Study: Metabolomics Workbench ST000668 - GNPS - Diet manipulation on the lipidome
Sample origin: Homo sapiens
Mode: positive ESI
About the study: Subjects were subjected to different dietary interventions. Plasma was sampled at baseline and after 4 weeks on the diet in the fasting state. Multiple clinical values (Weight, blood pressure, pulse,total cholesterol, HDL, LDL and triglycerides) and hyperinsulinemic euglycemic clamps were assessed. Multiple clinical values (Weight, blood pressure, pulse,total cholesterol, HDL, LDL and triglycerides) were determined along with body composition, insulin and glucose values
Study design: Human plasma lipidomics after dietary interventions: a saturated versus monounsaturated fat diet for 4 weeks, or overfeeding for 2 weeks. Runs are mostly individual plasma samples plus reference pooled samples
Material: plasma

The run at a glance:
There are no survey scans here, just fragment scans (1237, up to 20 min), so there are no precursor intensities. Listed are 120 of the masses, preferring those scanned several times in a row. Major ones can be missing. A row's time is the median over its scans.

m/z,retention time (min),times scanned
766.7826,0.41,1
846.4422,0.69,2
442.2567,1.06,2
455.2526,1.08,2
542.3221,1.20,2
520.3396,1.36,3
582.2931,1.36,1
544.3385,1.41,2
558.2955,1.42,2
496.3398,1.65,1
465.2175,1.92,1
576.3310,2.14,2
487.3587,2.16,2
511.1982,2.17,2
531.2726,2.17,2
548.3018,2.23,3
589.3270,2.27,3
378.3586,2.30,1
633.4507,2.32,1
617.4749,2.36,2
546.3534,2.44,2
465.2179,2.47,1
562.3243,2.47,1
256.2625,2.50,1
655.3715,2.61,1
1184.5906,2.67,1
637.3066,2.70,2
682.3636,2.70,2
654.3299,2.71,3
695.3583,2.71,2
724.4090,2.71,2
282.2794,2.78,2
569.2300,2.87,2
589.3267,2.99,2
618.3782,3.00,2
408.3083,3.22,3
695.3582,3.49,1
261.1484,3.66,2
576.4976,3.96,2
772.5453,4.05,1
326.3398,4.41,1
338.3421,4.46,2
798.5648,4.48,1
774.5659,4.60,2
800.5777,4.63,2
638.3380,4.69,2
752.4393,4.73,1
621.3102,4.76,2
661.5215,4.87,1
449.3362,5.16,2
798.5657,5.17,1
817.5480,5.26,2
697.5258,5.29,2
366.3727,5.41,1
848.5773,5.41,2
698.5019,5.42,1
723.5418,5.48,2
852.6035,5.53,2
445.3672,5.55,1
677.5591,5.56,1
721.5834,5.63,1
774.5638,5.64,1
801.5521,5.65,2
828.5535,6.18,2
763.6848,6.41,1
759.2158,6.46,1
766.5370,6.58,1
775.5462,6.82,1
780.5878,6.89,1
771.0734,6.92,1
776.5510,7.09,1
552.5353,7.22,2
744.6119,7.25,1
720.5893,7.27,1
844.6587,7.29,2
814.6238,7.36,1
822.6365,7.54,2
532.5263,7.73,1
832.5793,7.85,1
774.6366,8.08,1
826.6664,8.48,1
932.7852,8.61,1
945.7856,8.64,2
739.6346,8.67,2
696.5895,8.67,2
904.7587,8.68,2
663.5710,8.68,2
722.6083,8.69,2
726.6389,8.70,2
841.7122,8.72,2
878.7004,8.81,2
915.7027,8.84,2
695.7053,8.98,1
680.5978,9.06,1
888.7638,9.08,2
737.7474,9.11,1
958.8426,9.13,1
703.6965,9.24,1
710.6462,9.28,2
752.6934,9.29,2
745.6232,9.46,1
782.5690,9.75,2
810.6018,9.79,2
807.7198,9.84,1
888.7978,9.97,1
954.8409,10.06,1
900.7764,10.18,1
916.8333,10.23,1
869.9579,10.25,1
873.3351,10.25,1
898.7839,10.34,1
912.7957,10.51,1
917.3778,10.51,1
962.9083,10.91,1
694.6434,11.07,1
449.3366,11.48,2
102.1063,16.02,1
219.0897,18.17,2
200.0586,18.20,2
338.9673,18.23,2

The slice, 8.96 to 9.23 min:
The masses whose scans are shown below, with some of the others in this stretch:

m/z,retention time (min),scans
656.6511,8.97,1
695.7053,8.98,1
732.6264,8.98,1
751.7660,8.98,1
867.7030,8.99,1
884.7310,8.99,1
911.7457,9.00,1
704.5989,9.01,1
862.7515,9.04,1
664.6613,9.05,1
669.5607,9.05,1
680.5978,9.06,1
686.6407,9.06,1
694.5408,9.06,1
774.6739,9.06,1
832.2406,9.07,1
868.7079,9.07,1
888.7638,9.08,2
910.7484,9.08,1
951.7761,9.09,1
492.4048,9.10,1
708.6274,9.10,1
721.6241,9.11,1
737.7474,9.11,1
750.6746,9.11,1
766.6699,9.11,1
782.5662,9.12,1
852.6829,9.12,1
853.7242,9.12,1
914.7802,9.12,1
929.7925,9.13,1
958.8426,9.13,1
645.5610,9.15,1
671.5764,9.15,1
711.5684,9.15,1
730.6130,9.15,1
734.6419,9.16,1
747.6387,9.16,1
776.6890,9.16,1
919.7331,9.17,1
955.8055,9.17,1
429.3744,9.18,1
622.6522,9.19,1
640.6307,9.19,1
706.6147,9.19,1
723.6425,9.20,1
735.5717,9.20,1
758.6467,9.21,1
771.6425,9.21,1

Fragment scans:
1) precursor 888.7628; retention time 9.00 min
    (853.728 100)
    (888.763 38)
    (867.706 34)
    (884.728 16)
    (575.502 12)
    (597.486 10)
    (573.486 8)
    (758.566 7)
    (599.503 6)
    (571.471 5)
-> Ion C55H102NO7+, likely [M+NH4]+ of C55H98O7; structure open. Confidence 0.90. Class: Glycerolipids. This scan alone may not settle the call.
Assigned peaks:
m/z 888.763 C55H102NO7+ (precursor)
m/z 853.728 C55H97O6+
m/z 599.503 C39H67O4+
m/z 575.502 C37H67O4+
m/z 573.486 C37H65O4+
m/z 571.471 C37H63O4+

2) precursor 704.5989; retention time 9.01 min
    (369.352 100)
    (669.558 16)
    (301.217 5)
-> [M+NH4]+ of CE 20:5;O, C47H74O3. Confidence 0.94.
Assigned peaks:
m/z 669.558 C47H73O2+
m/z 369.352 C27H45+
m/z 301.217 C20H29O2+

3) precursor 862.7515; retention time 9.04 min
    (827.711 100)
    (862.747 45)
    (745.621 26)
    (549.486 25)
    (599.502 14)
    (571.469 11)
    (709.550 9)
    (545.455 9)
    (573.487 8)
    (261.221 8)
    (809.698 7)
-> Ion formula C53H100NO7+; adduct and structure open. Confidence 0.94.
Assigned peaks:
m/z 862.747 C53H100NO7+ (precursor)
m/z 827.711 C53H95O6+
m/z 809.698 C53H93O5+
m/z 745.621 C46H83NO6+•
m/z 573.487 C37H65O4+
m/z 549.486 C35H65O4+
m/z 545.455 C35H61O4+
m/z 261.221 C18H29O+

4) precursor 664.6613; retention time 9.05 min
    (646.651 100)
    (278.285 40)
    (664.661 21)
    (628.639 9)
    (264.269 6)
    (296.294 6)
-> Ion formula C43H86NO3+; adduct and structure open. Confidence 1.00.
Assigned peaks:
m/z 664.661 C43H86NO3+ (precursor)
m/z 646.651 C43H84NO2+
m/z 628.639 C43H82NO+
m/z 296.294 C19H38NO+
m/z 278.285 C19H36N+
m/z 264.269 C18H34N+

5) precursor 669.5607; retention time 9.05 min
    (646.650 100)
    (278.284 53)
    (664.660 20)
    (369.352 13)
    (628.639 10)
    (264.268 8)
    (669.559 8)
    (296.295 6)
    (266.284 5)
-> Tentative composition C47H73O2+. This scan alone may not settle the call. Some main peaks are unassigned, so the spectrum may be mixed.

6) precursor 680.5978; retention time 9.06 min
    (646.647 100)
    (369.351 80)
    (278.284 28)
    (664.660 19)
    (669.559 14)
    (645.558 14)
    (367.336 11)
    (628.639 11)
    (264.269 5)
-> Ion formula C45H78NO3+; adduct and structure open. Some main peaks are unassigned, so the spectrum may be mixed.

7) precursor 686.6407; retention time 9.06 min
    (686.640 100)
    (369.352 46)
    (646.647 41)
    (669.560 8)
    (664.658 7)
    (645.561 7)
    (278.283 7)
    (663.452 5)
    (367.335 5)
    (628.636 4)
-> [M+Na]+ of Cer 43:1;O2, C43H85NO3. This ion alone may not settle the call. Confidence 0.90.
Assigned peaks:
m/z 686.640 C43H85NNaO3+ (precursor)
m/z 369.352 C27H45+

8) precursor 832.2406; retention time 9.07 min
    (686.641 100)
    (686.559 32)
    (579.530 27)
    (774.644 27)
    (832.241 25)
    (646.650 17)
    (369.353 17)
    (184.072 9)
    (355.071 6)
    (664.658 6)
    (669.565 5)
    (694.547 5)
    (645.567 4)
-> Reads as siloxane background ion. This scan alone may not settle the call. Confidence 0.93.

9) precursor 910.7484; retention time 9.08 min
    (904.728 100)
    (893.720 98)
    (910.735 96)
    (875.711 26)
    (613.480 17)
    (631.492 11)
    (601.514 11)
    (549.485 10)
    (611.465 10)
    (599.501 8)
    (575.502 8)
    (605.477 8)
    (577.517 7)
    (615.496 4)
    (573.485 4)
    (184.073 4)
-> Ion formula C57H100NO7+; adduct and structure open. Confidence 0.93. Class: Glycerolipids. This scan alone may not settle the call.
Assigned peaks:
m/z 893.720 C57H97O7+
m/z 875.711 C57H95O6+
m/z 631.492 C39H67O6+
m/z 615.496 C39H67O5+
m/z 613.480 C39H65O5+
m/z 611.465 C39H63O5+
m/z 605.477 C37H65O6+
m/z 599.501 C39H67O4+
m/z 577.517 C37H69O4+
m/z 575.502 C37H67O4+
m/z 573.485 C37H65O4+
m/z 549.485 C35H65O4+

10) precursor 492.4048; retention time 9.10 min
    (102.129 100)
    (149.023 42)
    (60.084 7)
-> Tentative composition C30H54NO4+. This scan alone may not settle the call. Some main peaks are unassigned, so the spectrum may be mixed.

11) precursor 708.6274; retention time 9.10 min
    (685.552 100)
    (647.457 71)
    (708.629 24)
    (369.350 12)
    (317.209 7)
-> Elutes with scan 7, and together they fit one molecule, C43H85NO3, as [M+Na]+ there and [M+2Na-H]+ here. From this scan alone: Tentative composition C47H82NO3+. This scan alone may not settle the call. Some main peaks are unassigned, so the spectrum may be mixed.

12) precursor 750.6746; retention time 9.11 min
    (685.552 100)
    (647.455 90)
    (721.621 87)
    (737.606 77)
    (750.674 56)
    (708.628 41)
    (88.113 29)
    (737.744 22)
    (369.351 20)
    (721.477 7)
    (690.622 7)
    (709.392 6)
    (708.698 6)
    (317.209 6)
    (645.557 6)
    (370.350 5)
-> Mass differences fit C3H6 to 708.628. Small ions: 88.113 C5H14N+.

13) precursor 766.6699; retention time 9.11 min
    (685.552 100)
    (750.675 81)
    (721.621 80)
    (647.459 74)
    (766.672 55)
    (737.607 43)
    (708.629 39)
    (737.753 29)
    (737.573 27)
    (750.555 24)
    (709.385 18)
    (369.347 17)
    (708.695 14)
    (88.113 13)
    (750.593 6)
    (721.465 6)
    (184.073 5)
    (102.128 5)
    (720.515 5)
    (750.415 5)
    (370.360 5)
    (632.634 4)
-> Small ions: 102.128 C6H16N+, 88.113 C5H14N+.

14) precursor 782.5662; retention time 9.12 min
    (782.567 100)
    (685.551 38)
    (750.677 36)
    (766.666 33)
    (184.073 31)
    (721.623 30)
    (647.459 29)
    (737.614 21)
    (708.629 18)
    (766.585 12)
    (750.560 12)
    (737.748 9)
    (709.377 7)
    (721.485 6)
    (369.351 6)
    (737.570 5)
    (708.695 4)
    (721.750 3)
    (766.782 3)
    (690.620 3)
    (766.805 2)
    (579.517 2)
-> Tentative composition C44H81NO8P+. This scan alone may not settle the call.

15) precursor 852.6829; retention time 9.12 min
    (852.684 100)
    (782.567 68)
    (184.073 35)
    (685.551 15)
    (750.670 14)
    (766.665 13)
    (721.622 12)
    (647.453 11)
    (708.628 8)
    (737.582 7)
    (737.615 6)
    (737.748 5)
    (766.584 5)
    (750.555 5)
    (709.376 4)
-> ether phosphatidylcholine; PC O-42:4; C50H94NO7P; [M+H]+. Sum composition; the individual chains are not resolved.
Assigned peaks:
m/z 852.684 C50H95NO7P+ (precursor)
m/z 737.582 C44H82O6P+
m/z 685.551 C40H78O6P+
m/z 184.073 C5H15NO4P+

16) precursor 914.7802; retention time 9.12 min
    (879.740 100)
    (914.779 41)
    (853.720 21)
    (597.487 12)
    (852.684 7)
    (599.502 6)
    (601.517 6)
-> Ion formula C57H104NO7+; adduct and structure open. Confidence 0.98. Class: Glycerolipids.
Assigned peaks:
m/z 914.779 C57H104NO7+ (precursor)
m/z 879.740 C57H99O6+
m/z 853.720 C54H95NO6+•
m/z 601.517 C39H69O4+
m/z 599.502 C39H67O4+
m/z 597.487 C39H65O4+

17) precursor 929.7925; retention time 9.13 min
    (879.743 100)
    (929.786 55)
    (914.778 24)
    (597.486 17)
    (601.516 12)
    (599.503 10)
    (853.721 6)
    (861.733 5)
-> Ion formula C57H105N2O7+; adduct and structure open. This ion alone may not settle the call.

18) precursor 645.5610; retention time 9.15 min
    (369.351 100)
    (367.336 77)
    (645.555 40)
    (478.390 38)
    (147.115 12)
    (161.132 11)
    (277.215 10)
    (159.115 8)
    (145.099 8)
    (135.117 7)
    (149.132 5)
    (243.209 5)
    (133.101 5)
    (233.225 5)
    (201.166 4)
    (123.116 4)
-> A weak lead: CE 18:4, C45H72O2, [M+H]+. Confidence 0.57.
Assigned peaks:
m/z 645.555 C45H73O2+ (precursor)
m/z 369.351 C27H45+
m/z 367.336 C27H43+
m/z 277.215 C18H29O2+
m/z 243.209 C18H27+
m/z 161.132 C12H17+
m/z 149.132 C11H17+
m/z 135.117 C10H15+
m/z 133.101 C10H13+
m/z 123.116 C9H15+

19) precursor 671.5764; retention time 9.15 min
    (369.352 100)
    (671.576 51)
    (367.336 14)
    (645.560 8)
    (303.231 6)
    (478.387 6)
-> Likely the lipid CE 20:5 (C47H74O2, [M+H]+). Confidence 0.75.
Assigned peaks:
m/z 671.576 C47H75O2+ (precursor)
m/z 645.560 C45H73O2+
m/z 369.352 C27H45+
m/z 367.336 C27H43+
m/z 303.231 C20H31O2+

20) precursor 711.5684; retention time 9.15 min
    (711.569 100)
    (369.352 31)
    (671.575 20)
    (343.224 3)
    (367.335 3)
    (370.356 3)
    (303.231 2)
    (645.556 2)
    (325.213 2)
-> Likely the lipid CE 20:4;O (C47H76O3, [M+Na]+). Confidence 0.83.
Assigned peaks:
m/z 711.569 C47H76NaO3+ (precursor)
m/z 369.352 C27H45+
m/z 343.224 C20H32NaO3+
m/z 325.213 C20H30NaO2+

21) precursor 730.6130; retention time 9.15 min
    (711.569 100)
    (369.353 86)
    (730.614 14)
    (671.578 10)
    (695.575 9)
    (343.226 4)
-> Tentative composition C49H80NO3+.

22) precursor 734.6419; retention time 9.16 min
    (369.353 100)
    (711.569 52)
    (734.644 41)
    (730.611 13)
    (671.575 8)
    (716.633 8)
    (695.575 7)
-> Tentative composition C49H84NO3+. This scan alone may not settle the call. Confidence 0.70.
Structure candidates for C49H80O3 [M+NH4]+, most likely first:
CCCCCc1oc(C=CCCCCCCCCC(=O)OC2CCC3(C)C(=CCC4C3CCC3(C)C(C(C)CCCC(C)C)CCC43)C2)c(C)c1C (24%)
not listed (76%)
Assigned peaks:
m/z 734.644 C49H84NO3+ (precursor)
m/z 716.633 C49H82NO2+
m/z 671.575 C47H75O2+
m/z 369.353 C27H45+

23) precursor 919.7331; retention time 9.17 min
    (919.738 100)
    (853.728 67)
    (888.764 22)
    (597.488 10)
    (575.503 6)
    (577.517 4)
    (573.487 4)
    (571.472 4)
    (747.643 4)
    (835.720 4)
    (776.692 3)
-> Tentative composition C57H100NaO7+.

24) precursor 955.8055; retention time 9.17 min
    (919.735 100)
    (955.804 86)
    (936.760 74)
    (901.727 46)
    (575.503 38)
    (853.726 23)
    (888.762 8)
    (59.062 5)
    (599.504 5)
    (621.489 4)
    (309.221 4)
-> Tentative composition C59H107N2O7+. This ion alone may not settle the call. Some main peaks are unassigned, so the spectrum may be mixed.

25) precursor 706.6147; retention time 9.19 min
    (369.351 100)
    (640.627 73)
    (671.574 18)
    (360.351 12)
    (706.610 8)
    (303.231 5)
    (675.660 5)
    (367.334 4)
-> Appears at about the same time as scan 20, and together they fit one molecule, C47H76O3, as [M+Na]+ there and [M+NH4]+ here. [M+NH4]+ of CE 20:4;O, C47H76O3. Confidence 0.97.
Assigned peaks:
m/z 706.610 C47H80NO3+ (precursor)
m/z 671.574 C47H75O2+
m/z 369.351 C27H45+
m/z 367.334 C27H43+
m/z 303.231 C20H31O2+

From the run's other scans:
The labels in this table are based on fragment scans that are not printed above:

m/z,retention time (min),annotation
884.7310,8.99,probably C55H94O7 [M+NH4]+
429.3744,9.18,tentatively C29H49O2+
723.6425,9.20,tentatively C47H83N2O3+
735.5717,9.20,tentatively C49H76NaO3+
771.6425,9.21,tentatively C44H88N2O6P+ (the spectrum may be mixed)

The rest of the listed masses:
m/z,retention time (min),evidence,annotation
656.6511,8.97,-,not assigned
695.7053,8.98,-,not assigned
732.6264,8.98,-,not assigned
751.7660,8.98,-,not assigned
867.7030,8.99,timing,probably [M+H]+ of the molecule that gives 884.7310 (C55H94O7)
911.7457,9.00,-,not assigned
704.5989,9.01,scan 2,"CE 20:5;O, C47H74O3 [M+NH4]+"
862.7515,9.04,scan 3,C53H100NO7+
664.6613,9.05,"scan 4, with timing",probably [M+H]+ of the molecule that gives 686.6407 (likely Cer 43:1;O2)
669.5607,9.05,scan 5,tentatively C47H73O2+ (the spectrum may be mixed)
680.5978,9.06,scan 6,probably C45H78NO3+ (the spectrum may be mixed)
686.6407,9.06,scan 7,"likely Cer 43:1;O2, C43H85NO3 [M+Na]+"
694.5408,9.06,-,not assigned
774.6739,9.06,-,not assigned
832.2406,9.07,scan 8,probably a siloxane background ion
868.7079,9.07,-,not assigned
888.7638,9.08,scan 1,probably C55H98O7 [M+NH4]+
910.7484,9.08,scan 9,probably C57H100NO7+
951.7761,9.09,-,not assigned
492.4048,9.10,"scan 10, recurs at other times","tentatively C30H54NO4+ (the spectrum may be mixed) (perhaps background, or a peak's tail)"
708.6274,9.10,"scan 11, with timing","tentatively C47H82NO3+ (the spectrum may be mixed), though it may just be [M+2Na-H]+ of the molecule that gives 686.6407 (likely Cer 43:1;O2)"
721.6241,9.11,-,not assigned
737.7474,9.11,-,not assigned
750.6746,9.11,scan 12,not assigned
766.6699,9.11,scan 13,not assigned
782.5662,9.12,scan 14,tentatively C44H81NO8P+
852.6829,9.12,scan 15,"PC O-42:4, C50H94NO7P [M+H]+"
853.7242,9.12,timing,probably [M+H-H2O]+ of the molecule that gives 888.7638 (C55H98O7)
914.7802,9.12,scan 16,C57H104NO7+
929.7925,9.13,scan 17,probably C57H105N2O7+
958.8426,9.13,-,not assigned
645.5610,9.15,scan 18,"tentatively CE 18:4, C45H72O2 [M+H]+"
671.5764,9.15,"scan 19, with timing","likely CE 20:5, C47H74O2 [M+H]+, though it may just be [M+H-H2O]+ of the molecule that gives 706.6147 (CE 20:4;O)"
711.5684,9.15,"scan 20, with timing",probably [M+Na]+ of the molecule that gives 706.6147 (CE 20:4;O)
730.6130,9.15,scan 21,tentatively C49H80NO3+
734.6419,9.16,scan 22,tentatively C49H84NO3+
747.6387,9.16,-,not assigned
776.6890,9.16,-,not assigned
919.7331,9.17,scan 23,tentatively C57H100NaO7+
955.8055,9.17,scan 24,tentatively C59H107N2O7+ (the spectrum may be mixed)
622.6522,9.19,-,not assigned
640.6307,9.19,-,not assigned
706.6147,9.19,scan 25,"CE 20:4;O, C47H76O3 [M+NH4]+"
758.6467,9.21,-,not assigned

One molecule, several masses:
- At 8.99 min, 2 masses probably come from one molecule, C55H94O7: 884.7310 [M+NH4]+ and 867.7030 [M+H]+.
- At 9.06 min, 2 masses probably come from one molecule, likely Cer 43:1;O2 (C43H85NO3): 686.6407 [M+Na]+ and 664.6613 [M+H]+.
- At 9.08 min, 2 masses probably come from one molecule, C55H98O7: 888.7638 [M+NH4]+ and 853.7242 [M+H-H2O]+.
- At 9.19 min, 2 masses probably come from one molecule, CE 20:4;O (C47H76O3): 706.6147 [M+NH4]+ and 711.5684 [M+Na]+.